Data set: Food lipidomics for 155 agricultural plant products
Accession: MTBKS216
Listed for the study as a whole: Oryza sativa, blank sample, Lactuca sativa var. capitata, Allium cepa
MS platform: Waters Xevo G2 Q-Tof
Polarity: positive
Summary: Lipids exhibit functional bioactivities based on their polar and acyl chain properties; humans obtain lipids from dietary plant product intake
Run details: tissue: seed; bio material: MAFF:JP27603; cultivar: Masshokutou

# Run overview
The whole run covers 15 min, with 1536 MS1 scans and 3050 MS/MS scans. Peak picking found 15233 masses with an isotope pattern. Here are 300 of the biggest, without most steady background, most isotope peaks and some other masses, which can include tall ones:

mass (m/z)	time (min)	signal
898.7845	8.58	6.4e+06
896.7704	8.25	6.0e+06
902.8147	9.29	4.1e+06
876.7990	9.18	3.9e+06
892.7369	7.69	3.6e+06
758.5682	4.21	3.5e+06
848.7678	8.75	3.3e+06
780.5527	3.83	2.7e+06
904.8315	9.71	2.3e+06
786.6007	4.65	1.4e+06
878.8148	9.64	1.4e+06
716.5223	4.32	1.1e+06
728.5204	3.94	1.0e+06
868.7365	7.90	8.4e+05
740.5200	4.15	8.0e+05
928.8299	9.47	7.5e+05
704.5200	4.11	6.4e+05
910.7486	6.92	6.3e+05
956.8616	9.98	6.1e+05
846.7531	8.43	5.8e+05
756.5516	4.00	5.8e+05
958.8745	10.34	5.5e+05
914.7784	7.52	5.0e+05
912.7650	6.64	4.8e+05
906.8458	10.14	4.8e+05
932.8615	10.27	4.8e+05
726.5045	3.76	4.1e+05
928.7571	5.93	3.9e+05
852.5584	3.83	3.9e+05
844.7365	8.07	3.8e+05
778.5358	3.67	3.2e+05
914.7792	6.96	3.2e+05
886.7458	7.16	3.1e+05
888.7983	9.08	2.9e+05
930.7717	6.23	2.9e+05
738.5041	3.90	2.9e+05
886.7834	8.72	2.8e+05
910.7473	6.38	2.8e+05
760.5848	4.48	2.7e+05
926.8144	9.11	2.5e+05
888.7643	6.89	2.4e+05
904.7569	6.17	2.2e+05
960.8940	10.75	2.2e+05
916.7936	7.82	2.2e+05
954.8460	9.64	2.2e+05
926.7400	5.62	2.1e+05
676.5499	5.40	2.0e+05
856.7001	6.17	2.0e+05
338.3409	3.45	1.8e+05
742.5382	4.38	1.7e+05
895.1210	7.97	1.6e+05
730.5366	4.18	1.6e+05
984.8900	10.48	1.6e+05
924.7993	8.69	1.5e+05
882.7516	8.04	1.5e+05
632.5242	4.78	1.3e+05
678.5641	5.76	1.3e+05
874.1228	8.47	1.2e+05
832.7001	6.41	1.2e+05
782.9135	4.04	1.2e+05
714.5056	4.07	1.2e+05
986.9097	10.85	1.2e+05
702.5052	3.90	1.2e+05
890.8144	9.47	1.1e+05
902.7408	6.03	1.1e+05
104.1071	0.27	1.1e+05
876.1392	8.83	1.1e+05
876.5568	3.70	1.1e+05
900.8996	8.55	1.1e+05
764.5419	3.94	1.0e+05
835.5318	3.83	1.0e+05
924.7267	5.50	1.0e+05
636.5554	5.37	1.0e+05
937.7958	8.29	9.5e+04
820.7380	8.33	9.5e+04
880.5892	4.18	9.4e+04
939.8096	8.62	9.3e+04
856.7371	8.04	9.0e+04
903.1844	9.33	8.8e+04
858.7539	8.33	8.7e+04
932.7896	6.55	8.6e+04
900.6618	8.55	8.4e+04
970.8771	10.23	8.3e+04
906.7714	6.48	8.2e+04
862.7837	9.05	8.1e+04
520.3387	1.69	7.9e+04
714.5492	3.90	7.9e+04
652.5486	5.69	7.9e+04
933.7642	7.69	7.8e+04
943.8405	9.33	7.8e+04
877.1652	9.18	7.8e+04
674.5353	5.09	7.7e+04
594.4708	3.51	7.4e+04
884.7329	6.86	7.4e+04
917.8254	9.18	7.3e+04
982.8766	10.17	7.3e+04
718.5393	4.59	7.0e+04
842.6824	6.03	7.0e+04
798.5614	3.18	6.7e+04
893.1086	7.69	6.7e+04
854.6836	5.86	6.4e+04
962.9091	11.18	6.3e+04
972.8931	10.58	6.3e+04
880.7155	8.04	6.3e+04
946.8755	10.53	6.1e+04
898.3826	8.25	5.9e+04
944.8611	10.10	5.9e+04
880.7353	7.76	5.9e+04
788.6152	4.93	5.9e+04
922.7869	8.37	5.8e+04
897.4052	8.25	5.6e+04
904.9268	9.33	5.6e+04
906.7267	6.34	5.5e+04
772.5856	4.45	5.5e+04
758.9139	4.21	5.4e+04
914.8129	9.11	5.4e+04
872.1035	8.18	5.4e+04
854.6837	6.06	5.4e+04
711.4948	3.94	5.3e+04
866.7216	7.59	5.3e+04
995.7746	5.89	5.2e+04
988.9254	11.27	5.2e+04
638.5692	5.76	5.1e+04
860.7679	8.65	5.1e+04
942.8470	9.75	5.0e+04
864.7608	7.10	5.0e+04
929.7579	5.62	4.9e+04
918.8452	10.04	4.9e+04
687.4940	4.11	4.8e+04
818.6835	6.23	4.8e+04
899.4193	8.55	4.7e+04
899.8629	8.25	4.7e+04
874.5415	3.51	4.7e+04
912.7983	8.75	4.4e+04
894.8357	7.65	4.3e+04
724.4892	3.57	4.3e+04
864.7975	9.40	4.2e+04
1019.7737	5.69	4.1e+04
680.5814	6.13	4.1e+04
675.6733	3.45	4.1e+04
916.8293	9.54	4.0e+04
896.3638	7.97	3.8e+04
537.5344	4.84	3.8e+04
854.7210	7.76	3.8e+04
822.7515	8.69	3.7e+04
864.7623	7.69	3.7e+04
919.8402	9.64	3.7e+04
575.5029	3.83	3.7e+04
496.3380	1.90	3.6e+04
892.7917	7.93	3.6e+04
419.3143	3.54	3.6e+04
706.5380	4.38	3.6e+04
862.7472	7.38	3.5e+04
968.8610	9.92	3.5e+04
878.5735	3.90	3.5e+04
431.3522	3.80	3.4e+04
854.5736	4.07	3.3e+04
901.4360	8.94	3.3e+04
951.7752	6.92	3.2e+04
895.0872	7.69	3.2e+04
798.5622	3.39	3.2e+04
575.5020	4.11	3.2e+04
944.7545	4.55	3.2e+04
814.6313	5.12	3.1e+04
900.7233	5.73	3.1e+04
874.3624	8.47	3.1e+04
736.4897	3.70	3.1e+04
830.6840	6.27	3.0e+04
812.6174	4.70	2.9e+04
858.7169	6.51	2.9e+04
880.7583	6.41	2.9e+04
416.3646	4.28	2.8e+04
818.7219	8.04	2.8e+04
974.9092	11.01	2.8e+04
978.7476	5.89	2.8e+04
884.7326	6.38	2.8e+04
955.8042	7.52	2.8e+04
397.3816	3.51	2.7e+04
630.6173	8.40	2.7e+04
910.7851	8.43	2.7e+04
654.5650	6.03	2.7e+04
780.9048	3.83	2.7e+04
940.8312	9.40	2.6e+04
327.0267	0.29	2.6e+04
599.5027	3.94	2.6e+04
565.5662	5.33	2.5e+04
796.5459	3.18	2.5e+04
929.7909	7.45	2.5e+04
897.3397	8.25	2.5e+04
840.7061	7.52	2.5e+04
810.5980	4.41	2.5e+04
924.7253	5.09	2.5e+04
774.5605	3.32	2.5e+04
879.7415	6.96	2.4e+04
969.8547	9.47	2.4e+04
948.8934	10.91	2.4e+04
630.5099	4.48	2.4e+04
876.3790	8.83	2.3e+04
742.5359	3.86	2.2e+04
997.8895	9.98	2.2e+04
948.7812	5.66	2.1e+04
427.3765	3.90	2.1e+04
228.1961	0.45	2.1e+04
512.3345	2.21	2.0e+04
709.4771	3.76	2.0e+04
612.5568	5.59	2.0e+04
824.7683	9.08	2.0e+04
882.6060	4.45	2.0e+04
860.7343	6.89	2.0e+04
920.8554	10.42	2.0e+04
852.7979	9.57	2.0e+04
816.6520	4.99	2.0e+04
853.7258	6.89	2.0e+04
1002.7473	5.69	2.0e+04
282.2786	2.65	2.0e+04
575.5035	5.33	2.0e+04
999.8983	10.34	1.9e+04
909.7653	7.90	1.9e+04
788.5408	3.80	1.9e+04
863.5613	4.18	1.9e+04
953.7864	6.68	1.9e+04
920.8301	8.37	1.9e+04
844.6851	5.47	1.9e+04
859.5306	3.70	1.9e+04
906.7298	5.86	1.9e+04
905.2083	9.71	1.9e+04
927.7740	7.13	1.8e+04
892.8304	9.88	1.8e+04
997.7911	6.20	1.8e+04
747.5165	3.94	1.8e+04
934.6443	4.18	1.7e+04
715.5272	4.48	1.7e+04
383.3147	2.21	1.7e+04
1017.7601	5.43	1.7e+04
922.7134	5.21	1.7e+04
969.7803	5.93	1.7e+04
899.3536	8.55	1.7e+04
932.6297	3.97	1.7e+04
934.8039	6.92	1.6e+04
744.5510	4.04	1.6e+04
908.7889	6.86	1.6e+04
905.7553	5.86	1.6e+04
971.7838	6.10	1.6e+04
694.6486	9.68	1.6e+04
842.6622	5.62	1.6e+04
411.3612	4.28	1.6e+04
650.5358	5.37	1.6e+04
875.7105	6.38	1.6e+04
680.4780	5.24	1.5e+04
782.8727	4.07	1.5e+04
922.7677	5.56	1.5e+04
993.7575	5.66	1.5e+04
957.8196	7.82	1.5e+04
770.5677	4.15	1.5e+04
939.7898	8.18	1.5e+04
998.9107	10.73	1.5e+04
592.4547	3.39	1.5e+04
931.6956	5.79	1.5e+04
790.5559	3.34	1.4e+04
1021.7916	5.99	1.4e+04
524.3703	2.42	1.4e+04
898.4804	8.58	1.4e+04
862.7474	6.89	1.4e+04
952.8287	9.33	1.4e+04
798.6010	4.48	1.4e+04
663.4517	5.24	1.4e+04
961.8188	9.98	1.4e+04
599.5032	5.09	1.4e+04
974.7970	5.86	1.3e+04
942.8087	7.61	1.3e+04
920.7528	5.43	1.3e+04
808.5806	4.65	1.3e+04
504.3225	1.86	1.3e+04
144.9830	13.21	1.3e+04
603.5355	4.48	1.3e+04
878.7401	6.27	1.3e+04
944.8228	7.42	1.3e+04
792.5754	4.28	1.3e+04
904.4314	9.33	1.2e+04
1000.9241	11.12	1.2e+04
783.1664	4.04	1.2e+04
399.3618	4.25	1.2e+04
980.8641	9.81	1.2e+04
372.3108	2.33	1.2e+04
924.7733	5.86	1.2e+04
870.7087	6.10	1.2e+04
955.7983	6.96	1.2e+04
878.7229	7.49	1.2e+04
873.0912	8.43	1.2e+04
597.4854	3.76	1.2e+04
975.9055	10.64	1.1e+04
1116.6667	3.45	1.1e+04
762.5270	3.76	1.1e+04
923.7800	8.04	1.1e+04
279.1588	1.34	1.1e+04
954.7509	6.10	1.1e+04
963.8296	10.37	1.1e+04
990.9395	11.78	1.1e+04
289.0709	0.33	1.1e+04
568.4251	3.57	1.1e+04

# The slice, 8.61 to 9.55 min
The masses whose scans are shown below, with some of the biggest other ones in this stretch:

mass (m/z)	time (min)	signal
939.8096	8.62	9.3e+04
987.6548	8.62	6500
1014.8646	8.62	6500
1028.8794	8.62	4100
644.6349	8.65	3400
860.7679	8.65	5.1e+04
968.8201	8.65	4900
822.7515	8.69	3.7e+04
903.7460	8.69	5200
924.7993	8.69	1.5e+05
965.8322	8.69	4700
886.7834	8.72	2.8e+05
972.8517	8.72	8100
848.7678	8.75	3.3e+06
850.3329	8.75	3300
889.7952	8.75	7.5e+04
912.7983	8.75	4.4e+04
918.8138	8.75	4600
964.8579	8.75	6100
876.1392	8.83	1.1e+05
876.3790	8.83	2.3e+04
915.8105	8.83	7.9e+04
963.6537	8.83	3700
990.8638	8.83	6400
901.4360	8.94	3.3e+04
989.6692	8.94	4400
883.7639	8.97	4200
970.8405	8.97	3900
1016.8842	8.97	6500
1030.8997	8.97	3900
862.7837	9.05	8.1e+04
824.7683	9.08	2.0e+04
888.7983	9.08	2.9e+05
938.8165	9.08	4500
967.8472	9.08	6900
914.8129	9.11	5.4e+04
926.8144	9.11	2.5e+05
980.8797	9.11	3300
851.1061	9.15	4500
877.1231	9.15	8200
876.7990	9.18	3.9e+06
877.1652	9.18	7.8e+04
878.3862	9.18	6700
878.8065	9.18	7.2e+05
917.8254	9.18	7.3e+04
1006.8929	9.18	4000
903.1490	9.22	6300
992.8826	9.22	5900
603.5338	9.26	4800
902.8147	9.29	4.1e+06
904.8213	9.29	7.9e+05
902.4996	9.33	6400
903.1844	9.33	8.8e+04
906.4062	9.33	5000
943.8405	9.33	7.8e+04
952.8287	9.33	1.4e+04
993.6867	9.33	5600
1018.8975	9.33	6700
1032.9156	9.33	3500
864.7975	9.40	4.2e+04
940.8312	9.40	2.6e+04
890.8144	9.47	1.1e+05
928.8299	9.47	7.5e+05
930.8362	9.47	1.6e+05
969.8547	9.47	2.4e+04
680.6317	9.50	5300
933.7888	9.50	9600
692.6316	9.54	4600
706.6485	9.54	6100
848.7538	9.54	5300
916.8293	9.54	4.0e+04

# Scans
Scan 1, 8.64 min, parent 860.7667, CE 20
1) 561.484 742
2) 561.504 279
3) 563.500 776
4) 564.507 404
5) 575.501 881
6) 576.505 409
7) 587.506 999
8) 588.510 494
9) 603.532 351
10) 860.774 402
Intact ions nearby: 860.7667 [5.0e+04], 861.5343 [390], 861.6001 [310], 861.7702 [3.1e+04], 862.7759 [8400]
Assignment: Ion formula C54H102NO6+; adduct and structure open. (p = 1.00). Likely class: Glycerolipids.
Peak assignments: m/z 860.774 C54H102NO6+ (precursor); m/z 603.532 C39H71O4+; m/z 587.506 C38H67O4+; m/z 575.501 C37H67O4+; m/z 563.500 C36H67O4+

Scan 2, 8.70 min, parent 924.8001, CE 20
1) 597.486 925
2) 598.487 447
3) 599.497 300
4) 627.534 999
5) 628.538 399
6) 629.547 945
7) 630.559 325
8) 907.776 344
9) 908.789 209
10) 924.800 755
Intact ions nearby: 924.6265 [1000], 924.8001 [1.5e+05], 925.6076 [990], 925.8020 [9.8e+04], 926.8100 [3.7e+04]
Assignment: triacylglycerol; TG 56:6; C59H102O6; [M+NH4]+.
Peak assignments: m/z 924.800 C59H106NO6+ (precursor); m/z 907.776 C59H103O6+; m/z 630.559 C41H74O4+•; m/z 629.547 C41H73O4+; m/z 627.534 C41H71O4+; m/z 597.486 C39H65O4+

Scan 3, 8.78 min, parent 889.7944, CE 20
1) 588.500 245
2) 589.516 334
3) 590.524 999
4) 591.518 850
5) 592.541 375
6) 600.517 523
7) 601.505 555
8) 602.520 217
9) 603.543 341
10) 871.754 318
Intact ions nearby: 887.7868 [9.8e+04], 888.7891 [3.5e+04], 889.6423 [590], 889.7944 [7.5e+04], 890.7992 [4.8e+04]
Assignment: Ion formula C55H105N2O6+; adduct and structure open. Another ion of the same compound would help confirm this. (p = 0.94).
Peak assignments: m/z 601.505 C38H67NO4+•; m/z 600.517 C35H70NO6+; m/z 589.516 C33H69N2O6+; m/z 588.500 C37H66NO4+

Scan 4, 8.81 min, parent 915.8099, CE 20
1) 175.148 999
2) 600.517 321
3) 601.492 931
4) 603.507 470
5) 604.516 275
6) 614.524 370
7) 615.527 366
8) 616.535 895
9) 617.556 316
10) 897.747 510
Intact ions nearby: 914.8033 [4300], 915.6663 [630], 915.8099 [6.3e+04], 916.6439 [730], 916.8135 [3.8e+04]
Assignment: Ion formula C57H107N2O6+; adduct and structure open. Another ion of the same compound would help confirm this. (p = 0.96).
Peak assignments: m/z 604.516 C37H68N2O4+•; m/z 603.507 C37H67N2O4+; m/z 601.492 C37H65N2O4+; m/z 600.517 C35H70NO6+; m/z 175.148 C13H19+

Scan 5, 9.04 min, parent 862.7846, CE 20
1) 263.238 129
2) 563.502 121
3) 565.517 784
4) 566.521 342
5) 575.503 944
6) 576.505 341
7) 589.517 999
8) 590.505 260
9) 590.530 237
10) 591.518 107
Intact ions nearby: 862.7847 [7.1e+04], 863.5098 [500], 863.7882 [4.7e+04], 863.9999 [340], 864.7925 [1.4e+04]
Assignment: Lipid: TG 51:2 (C54H100O6, [M+NH4]+).
Peak assignments: m/z 590.530 C38H70O4+•; m/z 589.517 C38H69O4+; m/z 575.503 C37H67O4+; m/z 565.517 C36H69O4+; m/z 563.502 C36H67O4+; m/z 263.238 C18H31O+

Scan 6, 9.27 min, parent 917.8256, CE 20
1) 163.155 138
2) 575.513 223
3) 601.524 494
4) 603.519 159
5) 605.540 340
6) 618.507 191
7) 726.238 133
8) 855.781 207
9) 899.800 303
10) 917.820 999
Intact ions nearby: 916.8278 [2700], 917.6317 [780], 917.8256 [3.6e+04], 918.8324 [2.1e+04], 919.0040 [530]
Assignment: Ion formula C57H109N2O6+; adduct and structure open. Another ion of the same compound would help confirm this. (p = 0.95).
Peak assignments: m/z 917.820 C57H109N2O6+ (precursor); m/z 855.781 C56H103O5+; m/z 618.507 C38H68NO5+; m/z 605.540 C38H71NO4+•; m/z 603.519 C38H69NO4+•; m/z 575.513 C36H67N2O3+

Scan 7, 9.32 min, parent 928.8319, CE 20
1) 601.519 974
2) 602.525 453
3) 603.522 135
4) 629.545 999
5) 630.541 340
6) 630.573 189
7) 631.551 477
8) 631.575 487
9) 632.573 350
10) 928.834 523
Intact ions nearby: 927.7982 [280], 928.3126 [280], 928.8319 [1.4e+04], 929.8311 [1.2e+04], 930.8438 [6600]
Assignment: Ion formula C59H110NO6+; adduct and structure open. (p = 0.99).
Peak assignments: m/z 928.834 C59H110NO6+ (precursor); m/z 632.573 C41H76O4+•; m/z 631.551 C40H73NO4+•; m/z 601.519 C39H69O4+

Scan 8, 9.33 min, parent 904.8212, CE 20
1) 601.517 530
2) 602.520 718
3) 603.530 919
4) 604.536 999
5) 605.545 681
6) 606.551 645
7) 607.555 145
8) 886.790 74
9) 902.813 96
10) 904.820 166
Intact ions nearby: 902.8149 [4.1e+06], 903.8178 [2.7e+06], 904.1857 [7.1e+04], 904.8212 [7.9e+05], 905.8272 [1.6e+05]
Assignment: Ion formula C57H108NO6+; adduct and structure open. The selected precursor is its M+2 isotope peak.

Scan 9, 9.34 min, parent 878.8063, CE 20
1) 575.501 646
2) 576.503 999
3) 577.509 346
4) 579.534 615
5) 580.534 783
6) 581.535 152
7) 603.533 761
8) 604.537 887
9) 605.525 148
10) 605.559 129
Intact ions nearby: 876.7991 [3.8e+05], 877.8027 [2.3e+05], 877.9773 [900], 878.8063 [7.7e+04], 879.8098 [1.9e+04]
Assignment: Ion formula C55H106NO6+; adduct and structure open. The selected precursor is its M+2 isotope peak.

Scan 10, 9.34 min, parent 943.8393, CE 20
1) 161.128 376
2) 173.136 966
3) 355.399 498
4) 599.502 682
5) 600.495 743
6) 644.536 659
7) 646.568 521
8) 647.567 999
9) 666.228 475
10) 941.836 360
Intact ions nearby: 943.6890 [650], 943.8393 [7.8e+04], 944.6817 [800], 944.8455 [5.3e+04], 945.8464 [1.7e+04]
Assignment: Best ion formula, uncertain: C59H111N2O6+. Another ion of the same compound would help confirm this.

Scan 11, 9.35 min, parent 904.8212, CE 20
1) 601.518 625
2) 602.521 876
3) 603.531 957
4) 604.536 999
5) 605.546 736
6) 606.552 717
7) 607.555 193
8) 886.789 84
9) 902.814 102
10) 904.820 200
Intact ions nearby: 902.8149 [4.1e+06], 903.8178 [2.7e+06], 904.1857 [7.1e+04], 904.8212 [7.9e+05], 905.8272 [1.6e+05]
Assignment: Ion formula C57H108NO6+; adduct and structure open. The selected precursor is its M+2 isotope peak.

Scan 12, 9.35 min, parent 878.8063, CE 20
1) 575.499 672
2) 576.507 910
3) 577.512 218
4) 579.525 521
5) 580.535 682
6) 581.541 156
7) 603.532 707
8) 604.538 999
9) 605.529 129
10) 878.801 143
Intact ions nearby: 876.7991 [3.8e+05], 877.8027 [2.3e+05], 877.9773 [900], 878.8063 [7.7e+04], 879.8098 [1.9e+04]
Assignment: Ion formula C55H106NO6+; adduct and structure open. The selected precursor is its M+2 isotope peak.

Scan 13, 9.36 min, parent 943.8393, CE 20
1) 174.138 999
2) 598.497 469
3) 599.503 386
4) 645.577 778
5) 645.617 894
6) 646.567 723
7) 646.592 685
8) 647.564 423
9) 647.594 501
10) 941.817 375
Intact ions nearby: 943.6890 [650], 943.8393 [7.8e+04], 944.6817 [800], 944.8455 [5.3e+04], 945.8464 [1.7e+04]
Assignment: Ion formula C59H111N2O6+; adduct and structure open. Another ion of the same compound would help confirm this. (p = 0.93).
Peak assignments: m/z 647.564 C41H75O5+; m/z 646.592 C42H78O4+•; m/z 646.567 C40H74N2O4+•; m/z 645.577 C37H77N2O6+; m/z 599.503 C39H67O4+; m/z 598.497 C39H66O4+•

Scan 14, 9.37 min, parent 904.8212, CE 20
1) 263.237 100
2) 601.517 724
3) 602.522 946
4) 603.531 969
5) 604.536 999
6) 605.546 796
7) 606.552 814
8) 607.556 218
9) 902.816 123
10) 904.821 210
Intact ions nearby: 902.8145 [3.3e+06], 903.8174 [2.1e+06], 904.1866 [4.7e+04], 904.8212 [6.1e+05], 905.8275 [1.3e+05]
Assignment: Ion formula C57H108NO6+; adduct and structure open. The selected precursor is its M+2 isotope peak.

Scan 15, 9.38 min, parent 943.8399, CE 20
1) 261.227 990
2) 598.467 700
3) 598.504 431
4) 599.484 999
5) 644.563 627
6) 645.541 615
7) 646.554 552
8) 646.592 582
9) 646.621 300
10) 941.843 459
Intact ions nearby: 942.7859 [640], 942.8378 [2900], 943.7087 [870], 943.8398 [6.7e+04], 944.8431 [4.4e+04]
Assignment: Ion formula C59H111N2O6+; adduct and structure open. Another ion of the same compound would help confirm this.

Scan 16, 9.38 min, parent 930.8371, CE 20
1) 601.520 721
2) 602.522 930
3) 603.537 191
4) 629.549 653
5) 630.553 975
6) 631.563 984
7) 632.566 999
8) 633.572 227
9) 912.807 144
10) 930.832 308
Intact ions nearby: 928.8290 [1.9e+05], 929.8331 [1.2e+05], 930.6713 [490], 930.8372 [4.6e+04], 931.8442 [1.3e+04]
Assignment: Ion formula C59H110NO6+; adduct and structure open. The selected precursor is its M+2 isotope peak.

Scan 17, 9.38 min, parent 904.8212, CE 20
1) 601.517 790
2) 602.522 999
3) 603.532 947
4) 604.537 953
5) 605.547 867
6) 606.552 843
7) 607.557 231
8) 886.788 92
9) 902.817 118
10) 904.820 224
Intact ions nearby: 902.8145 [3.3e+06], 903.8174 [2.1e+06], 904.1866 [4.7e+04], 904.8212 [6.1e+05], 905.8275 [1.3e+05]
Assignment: Ion formula C57H108NO6+; adduct and structure open. The selected precursor is its M+2 isotope peak.

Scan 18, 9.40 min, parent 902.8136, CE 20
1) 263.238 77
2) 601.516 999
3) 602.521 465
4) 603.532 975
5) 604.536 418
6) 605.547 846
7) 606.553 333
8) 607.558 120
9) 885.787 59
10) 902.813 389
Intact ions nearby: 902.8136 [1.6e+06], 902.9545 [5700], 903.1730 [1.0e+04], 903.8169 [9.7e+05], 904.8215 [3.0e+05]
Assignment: [M+NH4]+ of TG 54:3, C57H104O6 (rule-based lipid annotation).
Peak assignments: m/z 902.813 C57H108NO6+ (precursor); m/z 885.787 C57H105O6+; m/z 605.547 C39H73O4+; m/z 603.532 C39H71O4+; m/z 601.516 C39H69O4+; m/z 263.238 C18H31O+

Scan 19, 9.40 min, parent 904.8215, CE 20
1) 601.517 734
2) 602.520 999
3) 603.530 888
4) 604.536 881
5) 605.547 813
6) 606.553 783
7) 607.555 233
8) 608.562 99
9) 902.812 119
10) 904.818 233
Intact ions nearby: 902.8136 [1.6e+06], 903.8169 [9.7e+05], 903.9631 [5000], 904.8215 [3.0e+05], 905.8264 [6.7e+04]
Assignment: Ion formula C57H108NO6+; adduct and structure open. The selected precursor is its M+2 isotope peak.

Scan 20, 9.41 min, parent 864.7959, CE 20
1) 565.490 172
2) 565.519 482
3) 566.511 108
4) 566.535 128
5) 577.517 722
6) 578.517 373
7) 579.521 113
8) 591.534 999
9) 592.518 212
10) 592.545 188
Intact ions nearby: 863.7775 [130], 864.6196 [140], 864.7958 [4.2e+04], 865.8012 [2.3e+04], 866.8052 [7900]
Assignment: Ion formula C54H106NO6+; adduct and structure open. (p = 0.99).
Peak assignments: m/z 591.534 C38H71O4+; m/z 578.517 C36H68NO4+; m/z 577.517 C37H69O4+; m/z 566.511 C35H68NO4+; m/z 565.519 C36H69O4+

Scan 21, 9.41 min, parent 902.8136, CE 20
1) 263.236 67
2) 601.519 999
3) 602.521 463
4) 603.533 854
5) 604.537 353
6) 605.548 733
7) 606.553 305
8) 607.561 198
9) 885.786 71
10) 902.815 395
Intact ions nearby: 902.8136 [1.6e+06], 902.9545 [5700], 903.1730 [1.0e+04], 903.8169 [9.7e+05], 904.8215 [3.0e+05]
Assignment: [M+NH4]+ of TG 54:3, C57H104O6 (rule-based lipid annotation). Only the total of carbons and double bonds is known.
Peak assignments: m/z 902.815 C57H108NO6+ (precursor); m/z 885.786 C57H105O6+; m/z 605.548 C39H73O4+; m/z 603.533 C39H71O4+; m/z 601.519 C39H69O4+; m/z 263.236 C18H31O+

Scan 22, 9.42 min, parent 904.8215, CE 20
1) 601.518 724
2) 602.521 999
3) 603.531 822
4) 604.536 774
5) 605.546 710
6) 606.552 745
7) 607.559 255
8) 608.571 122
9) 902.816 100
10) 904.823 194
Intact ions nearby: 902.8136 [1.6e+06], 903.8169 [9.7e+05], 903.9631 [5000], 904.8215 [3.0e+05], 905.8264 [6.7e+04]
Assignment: Ion formula C57H108NO6+; adduct and structure open. The selected precursor is its M+2 isotope peak.

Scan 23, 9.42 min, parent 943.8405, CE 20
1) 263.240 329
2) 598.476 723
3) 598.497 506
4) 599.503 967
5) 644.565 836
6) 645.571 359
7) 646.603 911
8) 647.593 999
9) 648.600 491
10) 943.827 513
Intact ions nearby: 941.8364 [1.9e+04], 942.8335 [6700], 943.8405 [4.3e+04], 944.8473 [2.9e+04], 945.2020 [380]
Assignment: Ion formula C59H111N2O6+; adduct and structure open. Another ion of the same compound would help confirm this. (p = 0.95).
Peak assignments: m/z 647.593 C37H79N2O6+; m/z 646.603 C41H78N2O3+•; m/z 599.503 C39H67O4+; m/z 598.497 C39H66O4+•

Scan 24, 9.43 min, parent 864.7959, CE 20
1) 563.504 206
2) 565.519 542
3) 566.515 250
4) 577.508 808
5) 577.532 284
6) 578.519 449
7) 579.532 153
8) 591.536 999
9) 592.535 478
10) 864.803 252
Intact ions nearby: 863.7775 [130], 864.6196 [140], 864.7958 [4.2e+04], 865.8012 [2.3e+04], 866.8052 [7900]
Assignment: Ion formula C54H106NO6+; adduct and structure open. (p = 0.99). Likely class: Glycerolipids.
Peak assignments: m/z 864.803 C54H106NO6+ (precursor); m/z 591.536 C38H71O4+; m/z 579.532 C37H71O4+; m/z 577.508 C36H67NO4+•; m/z 566.515 C35H68NO4+; m/z 565.519 C36H69O4+; m/z 563.504 C36H67O4+

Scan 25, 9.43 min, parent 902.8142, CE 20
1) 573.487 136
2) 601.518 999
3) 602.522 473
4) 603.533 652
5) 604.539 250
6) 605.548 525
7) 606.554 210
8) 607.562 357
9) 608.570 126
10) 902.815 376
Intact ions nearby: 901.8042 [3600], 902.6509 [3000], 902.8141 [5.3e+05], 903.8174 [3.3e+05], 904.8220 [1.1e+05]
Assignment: triacylglycerol; TG 54:3; C57H104O6; [M+NH4]+.
Peak assignments: m/z 902.815 C57H108NO6+ (precursor); m/z 607.562 C39H75O4+; m/z 605.548 C39H73O4+; m/z 603.533 C39H71O4+; m/z 601.518 C39H69O4+; m/z 573.487 C37H65O4+

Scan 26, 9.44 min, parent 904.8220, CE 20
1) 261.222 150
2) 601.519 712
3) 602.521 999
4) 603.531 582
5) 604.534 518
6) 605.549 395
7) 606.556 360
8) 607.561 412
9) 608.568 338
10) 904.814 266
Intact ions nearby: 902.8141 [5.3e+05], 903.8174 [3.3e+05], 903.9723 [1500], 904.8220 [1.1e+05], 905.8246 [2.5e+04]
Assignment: Ion formula C57H108NO6+; adduct and structure open. The selected precursor is its M+2 isotope peak.

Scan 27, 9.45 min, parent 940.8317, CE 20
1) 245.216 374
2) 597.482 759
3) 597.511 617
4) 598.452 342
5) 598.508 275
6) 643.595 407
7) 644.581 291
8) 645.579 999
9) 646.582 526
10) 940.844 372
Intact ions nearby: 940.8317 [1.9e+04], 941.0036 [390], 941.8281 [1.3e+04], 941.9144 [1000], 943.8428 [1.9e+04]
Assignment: Ion formula C60H110NO6+; adduct and structure open. This scan alone may not settle the call.

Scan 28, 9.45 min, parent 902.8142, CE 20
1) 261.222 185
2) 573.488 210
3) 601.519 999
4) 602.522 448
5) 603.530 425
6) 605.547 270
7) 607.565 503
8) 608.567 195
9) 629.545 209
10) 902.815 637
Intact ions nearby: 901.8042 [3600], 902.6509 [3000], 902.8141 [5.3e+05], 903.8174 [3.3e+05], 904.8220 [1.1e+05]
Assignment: Level 3: TG 54:3 | C57H104O6 | [M+NH4]+.
Peak assignments: m/z 902.815 C57H108NO6+ (precursor); m/z 607.565 C39H75O4+; m/z 601.519 C39H69O4+; m/z 573.488 C37H65O4+; m/z 261.222 C18H29O+

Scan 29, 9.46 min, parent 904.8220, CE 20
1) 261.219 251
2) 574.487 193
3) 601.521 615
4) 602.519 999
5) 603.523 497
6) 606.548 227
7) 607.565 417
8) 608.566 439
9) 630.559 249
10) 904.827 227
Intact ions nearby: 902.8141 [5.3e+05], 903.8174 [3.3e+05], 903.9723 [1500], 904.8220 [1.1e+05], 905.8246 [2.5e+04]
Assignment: Ion formula C57H108NO6+; adduct and structure open. The selected precursor is its M+2 isotope peak.

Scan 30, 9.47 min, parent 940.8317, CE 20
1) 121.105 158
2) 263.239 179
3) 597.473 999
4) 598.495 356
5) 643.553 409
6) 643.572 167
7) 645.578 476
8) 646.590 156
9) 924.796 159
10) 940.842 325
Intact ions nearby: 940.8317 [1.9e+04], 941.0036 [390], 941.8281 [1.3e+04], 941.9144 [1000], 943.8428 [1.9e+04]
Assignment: Ion formula C60H110NO6+; adduct and structure open. (p = 0.98).
Peak assignments: m/z 940.842 C60H110NO6+ (precursor); m/z 924.796 C59H106NO6+; m/z 646.590 C42H78O4+•; m/z 645.578 C42H77O4+; m/z 643.553 C41H73NO4+•; m/z 598.495 C39H66O4+•; m/z 597.473 C38H63NO4+•

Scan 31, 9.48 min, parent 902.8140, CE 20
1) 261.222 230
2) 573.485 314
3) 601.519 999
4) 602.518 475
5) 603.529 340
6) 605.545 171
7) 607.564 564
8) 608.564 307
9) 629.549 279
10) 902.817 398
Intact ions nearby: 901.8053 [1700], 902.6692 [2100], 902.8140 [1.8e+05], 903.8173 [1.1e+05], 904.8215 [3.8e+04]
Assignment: Ion formula C57H108NO6+; adduct and structure open. (p = 0.98). Likely class: Glycerolipids.
Peak assignments: m/z 902.817 C57H108NO6+ (precursor); m/z 629.549 C41H73O4+; m/z 608.564 C38H74NO4+; m/z 607.564 C39H75O4+; m/z 601.519 C39H69O4+; m/z 573.485 C37H65O4+; m/z 261.222 C18H29O+

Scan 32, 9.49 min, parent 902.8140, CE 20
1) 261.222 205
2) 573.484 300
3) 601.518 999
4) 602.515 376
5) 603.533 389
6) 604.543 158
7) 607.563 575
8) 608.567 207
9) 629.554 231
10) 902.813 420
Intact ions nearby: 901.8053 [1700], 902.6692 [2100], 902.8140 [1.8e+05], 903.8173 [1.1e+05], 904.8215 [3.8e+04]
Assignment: Ion formula C57H108NO6+; adduct and structure open. (p = 0.98). Likely class: Glycerolipids.
Peak assignments: m/z 902.813 C57H108NO6+ (precursor); m/z 629.554 C41H73O4+; m/z 607.563 C39H75O4+; m/z 604.543 C39H72O4+•; m/z 603.533 C39H71O4+; m/z 602.515 C38H68NO4+; m/z 601.518 C39H69O4+; m/z 573.484 C37H65O4+; m/z 261.222 C18H29O+

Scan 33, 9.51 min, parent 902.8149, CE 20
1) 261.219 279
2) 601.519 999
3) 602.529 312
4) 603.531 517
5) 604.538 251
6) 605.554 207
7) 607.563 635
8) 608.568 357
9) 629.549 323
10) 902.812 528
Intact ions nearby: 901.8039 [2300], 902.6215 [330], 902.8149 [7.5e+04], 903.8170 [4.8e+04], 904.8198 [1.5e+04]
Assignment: triacylglycerol; TG 54:3; C57H104O6; [M+NH4]+.
Peak assignments: m/z 902.812 C57H108NO6+ (precursor); m/z 629.549 C41H73O4+; m/z 607.563 C39H75O4+; m/z 605.554 C39H73O4+; m/z 603.531 C39H71O4+; m/z 602.529 C39H70O4+•; m/z 601.519 C39H69O4+

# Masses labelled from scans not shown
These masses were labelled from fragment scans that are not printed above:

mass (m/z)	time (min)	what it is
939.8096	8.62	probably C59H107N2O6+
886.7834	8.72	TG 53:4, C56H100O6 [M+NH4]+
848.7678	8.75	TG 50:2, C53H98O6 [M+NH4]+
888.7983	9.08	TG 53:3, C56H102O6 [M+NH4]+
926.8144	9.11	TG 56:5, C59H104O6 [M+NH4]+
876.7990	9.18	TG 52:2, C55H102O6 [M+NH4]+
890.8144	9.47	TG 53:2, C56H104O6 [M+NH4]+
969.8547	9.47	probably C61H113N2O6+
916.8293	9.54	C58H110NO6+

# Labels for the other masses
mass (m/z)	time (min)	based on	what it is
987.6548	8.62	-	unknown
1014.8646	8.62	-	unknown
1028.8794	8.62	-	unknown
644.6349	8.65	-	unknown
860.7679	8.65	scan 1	C54H102NO6+
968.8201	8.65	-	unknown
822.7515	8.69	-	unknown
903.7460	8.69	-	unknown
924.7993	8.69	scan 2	TG 56:6, C59H102O6 [M+NH4]+
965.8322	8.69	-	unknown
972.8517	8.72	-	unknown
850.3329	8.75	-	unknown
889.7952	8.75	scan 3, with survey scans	probably an isotope peak of 886.7834, and not the ion that its scan alone suggests
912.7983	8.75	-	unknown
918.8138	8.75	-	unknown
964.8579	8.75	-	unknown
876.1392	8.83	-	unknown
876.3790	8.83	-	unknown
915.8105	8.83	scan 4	probably C57H107N2O6+
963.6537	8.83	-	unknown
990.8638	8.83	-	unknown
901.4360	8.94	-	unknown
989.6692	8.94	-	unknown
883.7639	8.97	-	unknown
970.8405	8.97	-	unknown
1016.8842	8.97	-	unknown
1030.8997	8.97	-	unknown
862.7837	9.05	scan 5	TG 51:2, C54H100O6 [M+NH4]+
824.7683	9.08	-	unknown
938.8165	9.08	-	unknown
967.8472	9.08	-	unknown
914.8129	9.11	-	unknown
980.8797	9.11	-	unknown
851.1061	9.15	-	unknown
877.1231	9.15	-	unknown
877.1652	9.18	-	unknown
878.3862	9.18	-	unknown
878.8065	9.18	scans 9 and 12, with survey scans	probably an isotope peak of 876.7990
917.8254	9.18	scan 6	probably C57H109N2O6+
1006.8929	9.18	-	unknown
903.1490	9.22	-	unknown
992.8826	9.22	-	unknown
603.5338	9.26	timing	probably an in-source fragment of the molecule that gives 902.8147 (TG 54:3)
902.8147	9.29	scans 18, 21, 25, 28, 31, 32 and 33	TG 54:3, C57H104O6 [M+NH4]+
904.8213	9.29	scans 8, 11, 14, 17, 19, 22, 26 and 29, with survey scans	probably an isotope peak of 902.8147
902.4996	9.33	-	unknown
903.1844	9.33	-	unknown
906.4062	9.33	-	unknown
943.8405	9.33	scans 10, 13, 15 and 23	tentatively C59H111N2O6+
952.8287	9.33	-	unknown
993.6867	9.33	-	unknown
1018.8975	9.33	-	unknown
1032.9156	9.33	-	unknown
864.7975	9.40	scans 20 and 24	C54H106NO6+
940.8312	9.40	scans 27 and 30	probably C60H110NO6+
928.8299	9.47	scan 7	C59H110NO6+
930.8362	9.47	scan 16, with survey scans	probably an isotope peak of 928.8299
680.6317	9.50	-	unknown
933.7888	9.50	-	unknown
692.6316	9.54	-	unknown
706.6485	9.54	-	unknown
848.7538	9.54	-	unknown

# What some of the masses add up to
- At 9.29 min, 2 masses probably come from one molecule, TG 54:3 (C57H104O6): 902.8147 [M+NH4]+ and 603.5338 fragment.